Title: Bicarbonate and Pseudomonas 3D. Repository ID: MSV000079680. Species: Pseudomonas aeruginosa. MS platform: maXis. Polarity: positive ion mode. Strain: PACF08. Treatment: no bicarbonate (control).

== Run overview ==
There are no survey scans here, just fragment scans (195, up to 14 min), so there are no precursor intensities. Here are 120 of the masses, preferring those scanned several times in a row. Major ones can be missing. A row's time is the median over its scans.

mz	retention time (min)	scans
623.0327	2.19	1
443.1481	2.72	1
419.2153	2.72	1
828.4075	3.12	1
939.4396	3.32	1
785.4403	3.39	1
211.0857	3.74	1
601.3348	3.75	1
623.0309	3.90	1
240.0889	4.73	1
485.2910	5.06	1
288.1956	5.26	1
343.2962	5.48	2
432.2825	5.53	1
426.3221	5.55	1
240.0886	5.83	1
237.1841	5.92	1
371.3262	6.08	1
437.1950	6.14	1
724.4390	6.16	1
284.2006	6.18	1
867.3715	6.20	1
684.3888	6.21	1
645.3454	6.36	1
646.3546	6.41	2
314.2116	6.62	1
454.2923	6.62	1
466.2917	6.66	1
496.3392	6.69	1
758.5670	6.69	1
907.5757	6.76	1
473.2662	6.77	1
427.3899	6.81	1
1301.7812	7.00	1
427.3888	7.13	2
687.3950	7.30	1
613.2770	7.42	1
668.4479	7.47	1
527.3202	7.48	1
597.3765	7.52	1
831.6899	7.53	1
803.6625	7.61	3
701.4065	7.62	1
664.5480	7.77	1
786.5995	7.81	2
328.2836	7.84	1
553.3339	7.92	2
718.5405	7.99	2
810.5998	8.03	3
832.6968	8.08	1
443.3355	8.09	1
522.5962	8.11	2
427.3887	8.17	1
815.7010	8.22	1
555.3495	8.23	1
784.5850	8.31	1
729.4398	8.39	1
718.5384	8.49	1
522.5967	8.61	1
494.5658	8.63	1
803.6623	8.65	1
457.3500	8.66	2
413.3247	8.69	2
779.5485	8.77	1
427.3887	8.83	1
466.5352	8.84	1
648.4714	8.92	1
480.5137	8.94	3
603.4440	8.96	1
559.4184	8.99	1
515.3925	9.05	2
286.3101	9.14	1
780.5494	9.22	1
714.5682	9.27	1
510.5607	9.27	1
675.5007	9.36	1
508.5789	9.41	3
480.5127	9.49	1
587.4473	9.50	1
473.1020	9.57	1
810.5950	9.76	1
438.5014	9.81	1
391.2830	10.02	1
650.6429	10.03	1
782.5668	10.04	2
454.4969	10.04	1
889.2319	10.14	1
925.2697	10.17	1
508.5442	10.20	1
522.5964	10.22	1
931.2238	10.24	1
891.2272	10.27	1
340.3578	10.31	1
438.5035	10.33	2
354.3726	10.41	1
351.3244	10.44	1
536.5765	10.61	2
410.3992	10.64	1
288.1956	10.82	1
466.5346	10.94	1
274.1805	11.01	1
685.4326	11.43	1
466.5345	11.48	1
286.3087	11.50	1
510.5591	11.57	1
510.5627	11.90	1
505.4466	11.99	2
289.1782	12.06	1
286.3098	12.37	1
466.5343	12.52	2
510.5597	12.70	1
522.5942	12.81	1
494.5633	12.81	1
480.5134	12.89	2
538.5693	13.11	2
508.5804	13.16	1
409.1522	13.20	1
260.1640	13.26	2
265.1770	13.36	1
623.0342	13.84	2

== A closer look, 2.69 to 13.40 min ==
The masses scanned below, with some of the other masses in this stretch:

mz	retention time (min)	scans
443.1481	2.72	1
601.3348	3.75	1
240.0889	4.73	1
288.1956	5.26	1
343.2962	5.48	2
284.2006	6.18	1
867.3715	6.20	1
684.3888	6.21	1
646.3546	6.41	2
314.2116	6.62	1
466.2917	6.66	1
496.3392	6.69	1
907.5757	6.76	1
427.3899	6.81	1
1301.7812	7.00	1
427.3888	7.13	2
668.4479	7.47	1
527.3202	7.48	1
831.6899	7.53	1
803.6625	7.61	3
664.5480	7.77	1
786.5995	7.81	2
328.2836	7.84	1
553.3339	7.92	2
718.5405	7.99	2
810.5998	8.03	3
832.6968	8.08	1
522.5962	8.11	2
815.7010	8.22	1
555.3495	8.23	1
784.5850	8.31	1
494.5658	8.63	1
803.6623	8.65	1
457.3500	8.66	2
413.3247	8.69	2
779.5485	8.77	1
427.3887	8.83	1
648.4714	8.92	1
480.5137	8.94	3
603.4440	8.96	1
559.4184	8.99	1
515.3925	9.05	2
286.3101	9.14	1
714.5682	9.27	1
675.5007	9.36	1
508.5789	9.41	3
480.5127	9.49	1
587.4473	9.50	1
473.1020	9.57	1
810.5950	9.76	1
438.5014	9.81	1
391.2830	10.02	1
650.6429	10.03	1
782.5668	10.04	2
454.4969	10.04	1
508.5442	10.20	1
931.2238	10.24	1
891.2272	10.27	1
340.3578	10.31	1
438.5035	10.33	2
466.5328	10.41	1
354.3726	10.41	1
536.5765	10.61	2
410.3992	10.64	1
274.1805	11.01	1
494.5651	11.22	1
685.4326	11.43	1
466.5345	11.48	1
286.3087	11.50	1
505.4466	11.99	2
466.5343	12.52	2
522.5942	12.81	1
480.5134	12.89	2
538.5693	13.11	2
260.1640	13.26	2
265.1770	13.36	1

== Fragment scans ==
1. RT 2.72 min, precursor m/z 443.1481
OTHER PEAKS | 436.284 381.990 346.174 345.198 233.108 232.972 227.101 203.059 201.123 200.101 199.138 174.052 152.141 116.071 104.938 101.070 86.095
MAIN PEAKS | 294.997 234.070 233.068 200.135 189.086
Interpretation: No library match. No confident formula. By mass alone: 116.071 C5H10NO2+, 101.070 C4H9N2O+, 86.095 C5H12N+.

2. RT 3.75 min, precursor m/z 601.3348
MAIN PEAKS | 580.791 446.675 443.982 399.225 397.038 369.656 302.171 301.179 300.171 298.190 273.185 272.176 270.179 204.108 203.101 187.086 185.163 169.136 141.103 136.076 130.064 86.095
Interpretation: C30H45N6O7+; most likely C30H44N6O7 as [M+H]+. No structure assigned. Estimated probability 0.90. Class: Polypeptides. This scan alone may not settle the call.
Possible structures for C30H44N6O7 [M+H]+ (probability):
- CC(C)CC(N)C(=O)NC(Cc1c[nH]c2ccccc12)C(=O)NC(C(=O)N1CCCC1C(=O)NC(CO)C(=O)O)C(C)C (in silico) (12%)
- CCC(C)C(N)C(=O)NC(Cc1c[nH]c2ccccc12)C(=O)NC(C(=O)N1CCCC1C(=O)NC(CO)C(=O)O)C(C)C (in silico) (4%)
- something else (84%)

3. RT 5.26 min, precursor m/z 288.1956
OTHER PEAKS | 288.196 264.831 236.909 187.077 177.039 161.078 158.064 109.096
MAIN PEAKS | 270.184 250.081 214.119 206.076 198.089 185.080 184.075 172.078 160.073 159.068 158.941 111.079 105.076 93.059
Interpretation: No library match. Candidate ion formulas, none certain: C18H26NO2+ 0.54. Top candidate: [M+H]+ of C18H25NO2. If C18H26NO2+: assigned ions: 270.184 C18H24NO+, 111.079 C7H11O+. Losses from the precursor: H2O to 270.184.

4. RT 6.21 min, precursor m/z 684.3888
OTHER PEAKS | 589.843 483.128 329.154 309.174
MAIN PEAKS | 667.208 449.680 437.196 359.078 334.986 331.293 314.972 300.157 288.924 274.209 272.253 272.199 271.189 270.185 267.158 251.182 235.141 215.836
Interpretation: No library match. No confident formula.

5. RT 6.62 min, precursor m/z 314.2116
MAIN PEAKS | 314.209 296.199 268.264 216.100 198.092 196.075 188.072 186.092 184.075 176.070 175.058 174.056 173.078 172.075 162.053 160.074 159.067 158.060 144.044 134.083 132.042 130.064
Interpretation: Fragment formulas: 198.092 C13H12NO+, 186.092 C12H12NO+, 172.075 C11H10NO+, 158.060 C10H8NO+. C20H28NO2+; most likely C20H27NO2 as [M+H]+. No structure assigned. Estimated probability 0.86. Class: Quinolines and derivatives.

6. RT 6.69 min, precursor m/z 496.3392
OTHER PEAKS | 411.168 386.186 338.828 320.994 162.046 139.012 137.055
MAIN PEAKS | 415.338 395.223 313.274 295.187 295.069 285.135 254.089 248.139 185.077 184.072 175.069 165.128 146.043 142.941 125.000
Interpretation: Assigned ions: 313.274 C19H37O3+, 184.072 C5H15NO4P+, 165.128 C11H17O+, 125.000 C2H6O4P+. Tentative composition C24H51NO7P+. Estimated probability 0.81.

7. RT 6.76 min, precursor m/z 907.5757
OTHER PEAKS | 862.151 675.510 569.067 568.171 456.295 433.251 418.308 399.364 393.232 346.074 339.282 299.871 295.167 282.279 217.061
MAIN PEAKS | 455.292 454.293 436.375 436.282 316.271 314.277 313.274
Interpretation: Assigned ions: 436.375 C27H50NO3+, 399.364 C28H47O+, 313.274 C19H37O3+, 282.279 C18H36NO+. Tentative composition C42H89N2O14P2+. Estimated probability 0.58.

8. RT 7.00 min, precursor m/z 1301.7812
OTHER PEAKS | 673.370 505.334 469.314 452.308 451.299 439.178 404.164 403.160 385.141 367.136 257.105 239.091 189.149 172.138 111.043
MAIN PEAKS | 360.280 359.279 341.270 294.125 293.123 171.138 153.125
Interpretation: Fragments: 359.279 C20H39O5+, 341.270 C20H37O4+, 293.123 C12H21O8+, 171.138 C10H19O2+. Tentative composition C64H117O26+. Estimated probability 0.80.

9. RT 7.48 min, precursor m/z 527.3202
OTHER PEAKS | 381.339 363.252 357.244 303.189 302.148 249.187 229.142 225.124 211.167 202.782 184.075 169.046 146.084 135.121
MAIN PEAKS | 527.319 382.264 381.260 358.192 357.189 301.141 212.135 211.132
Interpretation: Assigned ions: 363.252 C20H36NaO4+, 357.244 C23H33O3+, 169.046 C6H10NaO4+. [M+Na]+ of C26H48O9; a weak lead is Rha-C10-C10, CCCCCCCC(CC(=O)O)OC(=O)CC(CCCCCCC)OC1OC(C)C(O)C(O)C1O or something close to it. Estimated probability 0.63. Class: Fatty Acyls.

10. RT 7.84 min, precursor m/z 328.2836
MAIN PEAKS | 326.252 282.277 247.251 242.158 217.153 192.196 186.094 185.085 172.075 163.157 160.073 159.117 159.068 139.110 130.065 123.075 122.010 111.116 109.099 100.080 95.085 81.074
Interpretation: Peaks explained: 282.277 C18H36NO+, 95.085 C7H11+. Tentative composition C19H38NO3+.

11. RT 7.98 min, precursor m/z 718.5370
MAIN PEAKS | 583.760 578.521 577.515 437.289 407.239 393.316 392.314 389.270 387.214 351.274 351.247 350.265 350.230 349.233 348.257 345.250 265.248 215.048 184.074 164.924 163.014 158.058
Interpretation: Fragment formulas: 577.515 C37H69O4+, 392.314 C24H42NO3+, 350.230 C20H32NO4+, 184.074 C5H15NO4P+. Tentative composition C39H77NO8P+. Estimated probability 0.83. Class: Glycerophospholipids.

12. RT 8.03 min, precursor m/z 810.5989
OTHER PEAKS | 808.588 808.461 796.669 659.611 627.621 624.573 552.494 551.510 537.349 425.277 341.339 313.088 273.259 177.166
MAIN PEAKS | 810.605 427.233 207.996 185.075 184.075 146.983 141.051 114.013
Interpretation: C46H85NO8P+; most likely C46H84NO8P as [M+H]+. No structure assigned. Estimated probability 0.90. Class: Glycerophospholipids.

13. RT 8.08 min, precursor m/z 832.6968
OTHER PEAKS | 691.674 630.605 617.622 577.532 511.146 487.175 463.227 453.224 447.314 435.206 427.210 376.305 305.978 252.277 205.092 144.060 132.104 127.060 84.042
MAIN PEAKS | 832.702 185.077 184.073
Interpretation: Tentative composition C47H96N2O7P+. The selected precursor is its M+1 isotope peak. Estimated probability 0.66.

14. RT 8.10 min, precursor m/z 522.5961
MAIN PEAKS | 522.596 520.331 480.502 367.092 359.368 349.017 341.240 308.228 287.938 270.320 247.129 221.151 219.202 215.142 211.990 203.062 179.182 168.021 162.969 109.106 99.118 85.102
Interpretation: Tentative composition C36H76N+. Some main peaks are unassigned, so the spectrum may be mixed.

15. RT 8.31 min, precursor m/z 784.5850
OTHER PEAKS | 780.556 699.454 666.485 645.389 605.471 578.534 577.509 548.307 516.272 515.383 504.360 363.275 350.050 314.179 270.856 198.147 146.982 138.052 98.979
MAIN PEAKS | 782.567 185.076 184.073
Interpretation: Probably PC 36:3, C44H82NO8P, as [M+H]+. Estimated probability 0.74.

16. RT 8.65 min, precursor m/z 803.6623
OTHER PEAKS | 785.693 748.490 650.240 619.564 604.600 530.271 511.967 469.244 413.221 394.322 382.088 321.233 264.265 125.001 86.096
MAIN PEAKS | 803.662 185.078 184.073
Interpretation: Fragments: 184.073 C5H15NO4P+, 86.096 C5H12N+. Tentative composition C45H92N2O7P+. Estimated probability 0.74. Class: Glycerophospholipids.

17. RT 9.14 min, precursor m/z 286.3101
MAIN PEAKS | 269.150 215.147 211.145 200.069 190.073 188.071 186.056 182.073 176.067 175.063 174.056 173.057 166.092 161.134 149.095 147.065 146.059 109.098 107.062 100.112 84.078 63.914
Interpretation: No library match. No confident formula. By mass alone: 100.112 C6H14N+.

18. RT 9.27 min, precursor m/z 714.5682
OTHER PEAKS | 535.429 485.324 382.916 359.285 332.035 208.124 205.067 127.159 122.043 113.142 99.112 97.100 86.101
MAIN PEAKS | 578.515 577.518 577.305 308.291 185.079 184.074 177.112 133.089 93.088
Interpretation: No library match. No confident formula. By mass alone: 97.100 C7H13+.

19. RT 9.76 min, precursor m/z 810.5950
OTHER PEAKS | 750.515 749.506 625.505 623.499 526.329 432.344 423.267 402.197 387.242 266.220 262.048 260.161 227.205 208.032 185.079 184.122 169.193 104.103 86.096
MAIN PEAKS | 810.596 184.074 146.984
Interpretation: Fragment formulas: 432.344 C27H46NO3+, 184.074 C5H15NO4P+, 146.984 C4H4O4P+, 86.096 C5H12N+. A weak lead: PC 38:4, C46H84NO8P, [M+H]+. Estimated probability 0.57.

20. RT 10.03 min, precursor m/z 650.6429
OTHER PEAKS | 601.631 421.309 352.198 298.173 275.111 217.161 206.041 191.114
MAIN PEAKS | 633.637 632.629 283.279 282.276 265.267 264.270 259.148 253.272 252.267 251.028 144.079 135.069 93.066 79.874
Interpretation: Assigned product ions: 632.629 C42H82NO2+, 264.270 C18H34N+, 252.267 C17H34N+. C42H84NO3+; most likely C42H83NO3 as [M+H]+. No structure assigned. Estimated probability 0.80. Class: Sphingolipids.

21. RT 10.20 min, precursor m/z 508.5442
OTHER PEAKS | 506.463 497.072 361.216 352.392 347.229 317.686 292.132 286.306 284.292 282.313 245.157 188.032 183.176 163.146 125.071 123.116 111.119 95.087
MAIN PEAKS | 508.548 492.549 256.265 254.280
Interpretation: Assigned product ions: 352.392 C24H50N+, 256.265 C16H34NO+, 123.116 C9H15+. Tentative composition C34H70NO+.

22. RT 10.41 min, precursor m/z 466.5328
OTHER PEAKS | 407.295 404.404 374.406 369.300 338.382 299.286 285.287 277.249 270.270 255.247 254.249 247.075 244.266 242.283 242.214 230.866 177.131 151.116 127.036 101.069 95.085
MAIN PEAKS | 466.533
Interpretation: Tentative composition C32H68N+. This scan alone may not settle the call.

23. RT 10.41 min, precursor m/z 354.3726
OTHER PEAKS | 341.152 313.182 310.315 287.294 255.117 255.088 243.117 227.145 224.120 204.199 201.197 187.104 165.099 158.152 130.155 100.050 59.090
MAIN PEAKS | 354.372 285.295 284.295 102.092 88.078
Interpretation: C23H48NO+; most likely C23H47NO as [M+H]+. No structure assigned. Estimated probability 0.74.
Possible structures for C23H47NO [M+H]+ (probability):
- amylamine-C18:0, CCCCCCCCCCCCCCCCCC(=O)NCCCCC (7%)
- N-(3-methylbutyl)octadecanamide, CCCCCCCCCCCCCCCCCC(=O)NCCC(C)C (5%)
- something else (88%)

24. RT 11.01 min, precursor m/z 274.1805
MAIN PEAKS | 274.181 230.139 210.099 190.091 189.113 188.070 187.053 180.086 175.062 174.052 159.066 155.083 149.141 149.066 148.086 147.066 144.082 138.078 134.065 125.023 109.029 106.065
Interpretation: Fragments: 188.070 C11H10NO2+, 109.029 C6H5O2+, 106.065 C7H8N+. C17H24NO2+; most likely C17H23NO2 as [M+H]+. No structure assigned. Some main peaks are unassigned, so the spectrum may be mixed.

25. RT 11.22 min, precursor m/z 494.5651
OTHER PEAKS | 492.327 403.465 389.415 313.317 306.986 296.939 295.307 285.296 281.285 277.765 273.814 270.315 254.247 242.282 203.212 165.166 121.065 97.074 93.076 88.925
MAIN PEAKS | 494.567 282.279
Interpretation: Peaks explained: 270.315 C18H40N+, 242.282 C16H36N+. Tentative composition C34H72N+.

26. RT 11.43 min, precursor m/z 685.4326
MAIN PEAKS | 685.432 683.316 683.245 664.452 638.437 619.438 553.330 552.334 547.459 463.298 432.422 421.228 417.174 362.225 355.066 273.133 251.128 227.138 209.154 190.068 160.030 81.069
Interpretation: Tentative composition C42H63NaO4P+. This ion alone may not settle the call.

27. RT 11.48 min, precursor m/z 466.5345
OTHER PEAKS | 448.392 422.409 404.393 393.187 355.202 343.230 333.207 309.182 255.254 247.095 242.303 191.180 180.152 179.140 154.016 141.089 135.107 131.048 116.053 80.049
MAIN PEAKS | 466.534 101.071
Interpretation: Tentative composition C32H68N+.

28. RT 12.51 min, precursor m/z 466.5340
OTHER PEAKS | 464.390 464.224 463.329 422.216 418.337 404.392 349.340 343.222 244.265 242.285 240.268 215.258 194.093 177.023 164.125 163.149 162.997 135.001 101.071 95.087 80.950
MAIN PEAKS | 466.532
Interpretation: Fragment formulas: 242.285 C16H36N+, 240.268 C16H34N+. Tentative composition C32H68N+.

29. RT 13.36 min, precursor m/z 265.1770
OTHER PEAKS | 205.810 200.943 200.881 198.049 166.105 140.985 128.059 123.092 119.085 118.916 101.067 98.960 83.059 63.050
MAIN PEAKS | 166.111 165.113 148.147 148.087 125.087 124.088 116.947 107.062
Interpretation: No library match. No confident formula.

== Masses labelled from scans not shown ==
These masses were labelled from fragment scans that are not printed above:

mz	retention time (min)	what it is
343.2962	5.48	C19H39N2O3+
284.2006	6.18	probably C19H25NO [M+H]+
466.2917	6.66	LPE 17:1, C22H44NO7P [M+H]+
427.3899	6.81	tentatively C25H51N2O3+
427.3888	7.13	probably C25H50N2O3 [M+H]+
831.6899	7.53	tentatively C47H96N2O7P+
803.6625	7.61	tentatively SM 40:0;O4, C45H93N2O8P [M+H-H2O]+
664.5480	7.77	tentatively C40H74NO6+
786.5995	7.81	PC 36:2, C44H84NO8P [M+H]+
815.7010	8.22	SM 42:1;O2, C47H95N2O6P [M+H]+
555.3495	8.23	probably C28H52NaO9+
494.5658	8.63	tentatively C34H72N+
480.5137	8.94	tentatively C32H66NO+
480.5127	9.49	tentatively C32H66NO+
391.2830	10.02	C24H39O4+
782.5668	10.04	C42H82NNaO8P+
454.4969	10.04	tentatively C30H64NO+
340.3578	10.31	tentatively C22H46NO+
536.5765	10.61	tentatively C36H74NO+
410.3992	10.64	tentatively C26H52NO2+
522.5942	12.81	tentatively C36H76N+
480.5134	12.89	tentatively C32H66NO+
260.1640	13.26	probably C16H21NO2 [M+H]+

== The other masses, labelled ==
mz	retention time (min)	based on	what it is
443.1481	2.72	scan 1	not assigned
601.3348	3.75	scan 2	probably C30H44N6O7 [M+H]+
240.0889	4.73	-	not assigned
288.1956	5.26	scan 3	not assigned
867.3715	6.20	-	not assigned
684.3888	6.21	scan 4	not assigned
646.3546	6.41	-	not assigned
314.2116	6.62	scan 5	probably C20H27NO2 [M+H]+
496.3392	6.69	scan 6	tentatively C24H51NO7P+
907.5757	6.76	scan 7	tentatively C42H89N2O14P2+
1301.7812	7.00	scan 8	tentatively C64H117O26+
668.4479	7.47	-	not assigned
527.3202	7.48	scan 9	tentatively Rha-C10-C10 or an isomer, C26H48O9 [M+Na]+
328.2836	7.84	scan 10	tentatively C19H38NO3+
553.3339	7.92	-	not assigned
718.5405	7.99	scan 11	tentatively C39H77NO8P+
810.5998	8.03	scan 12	probably C46H84NO8P [M+H]+
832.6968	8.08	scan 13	perhaps an isotope peak of C47H96N2O7P+
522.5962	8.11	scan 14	tentatively C36H76N+ (the spectrum may be mixed)
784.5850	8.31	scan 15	likely PC 36:3, C44H82NO8P [M+H]+
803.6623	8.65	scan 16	tentatively C45H92N2O7P+
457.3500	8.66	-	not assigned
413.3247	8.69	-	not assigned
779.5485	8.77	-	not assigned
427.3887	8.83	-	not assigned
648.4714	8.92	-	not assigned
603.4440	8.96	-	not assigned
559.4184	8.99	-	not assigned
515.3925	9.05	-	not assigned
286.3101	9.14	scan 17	not assigned
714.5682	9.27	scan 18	not assigned
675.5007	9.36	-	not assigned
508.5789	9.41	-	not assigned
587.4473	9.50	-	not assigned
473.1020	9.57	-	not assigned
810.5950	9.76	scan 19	tentatively PC 38:4, C46H84NO8P [M+H]+
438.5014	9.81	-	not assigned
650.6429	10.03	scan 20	probably C42H83NO3 [M+H]+
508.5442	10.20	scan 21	tentatively C34H70NO+
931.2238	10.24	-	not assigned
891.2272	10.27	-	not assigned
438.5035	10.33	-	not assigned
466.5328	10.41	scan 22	tentatively C32H68N+
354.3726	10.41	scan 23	probably C23H47NO [M+H]+
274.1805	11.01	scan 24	probably C17H23NO2 [M+H]+ (the spectrum may be mixed)
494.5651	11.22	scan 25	tentatively C34H72N+
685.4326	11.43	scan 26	tentatively C42H63NaO4P+
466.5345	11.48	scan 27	tentatively C32H68N+
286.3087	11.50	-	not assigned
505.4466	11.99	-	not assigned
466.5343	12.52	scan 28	tentatively C32H68N+
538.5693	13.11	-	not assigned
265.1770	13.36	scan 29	not assigned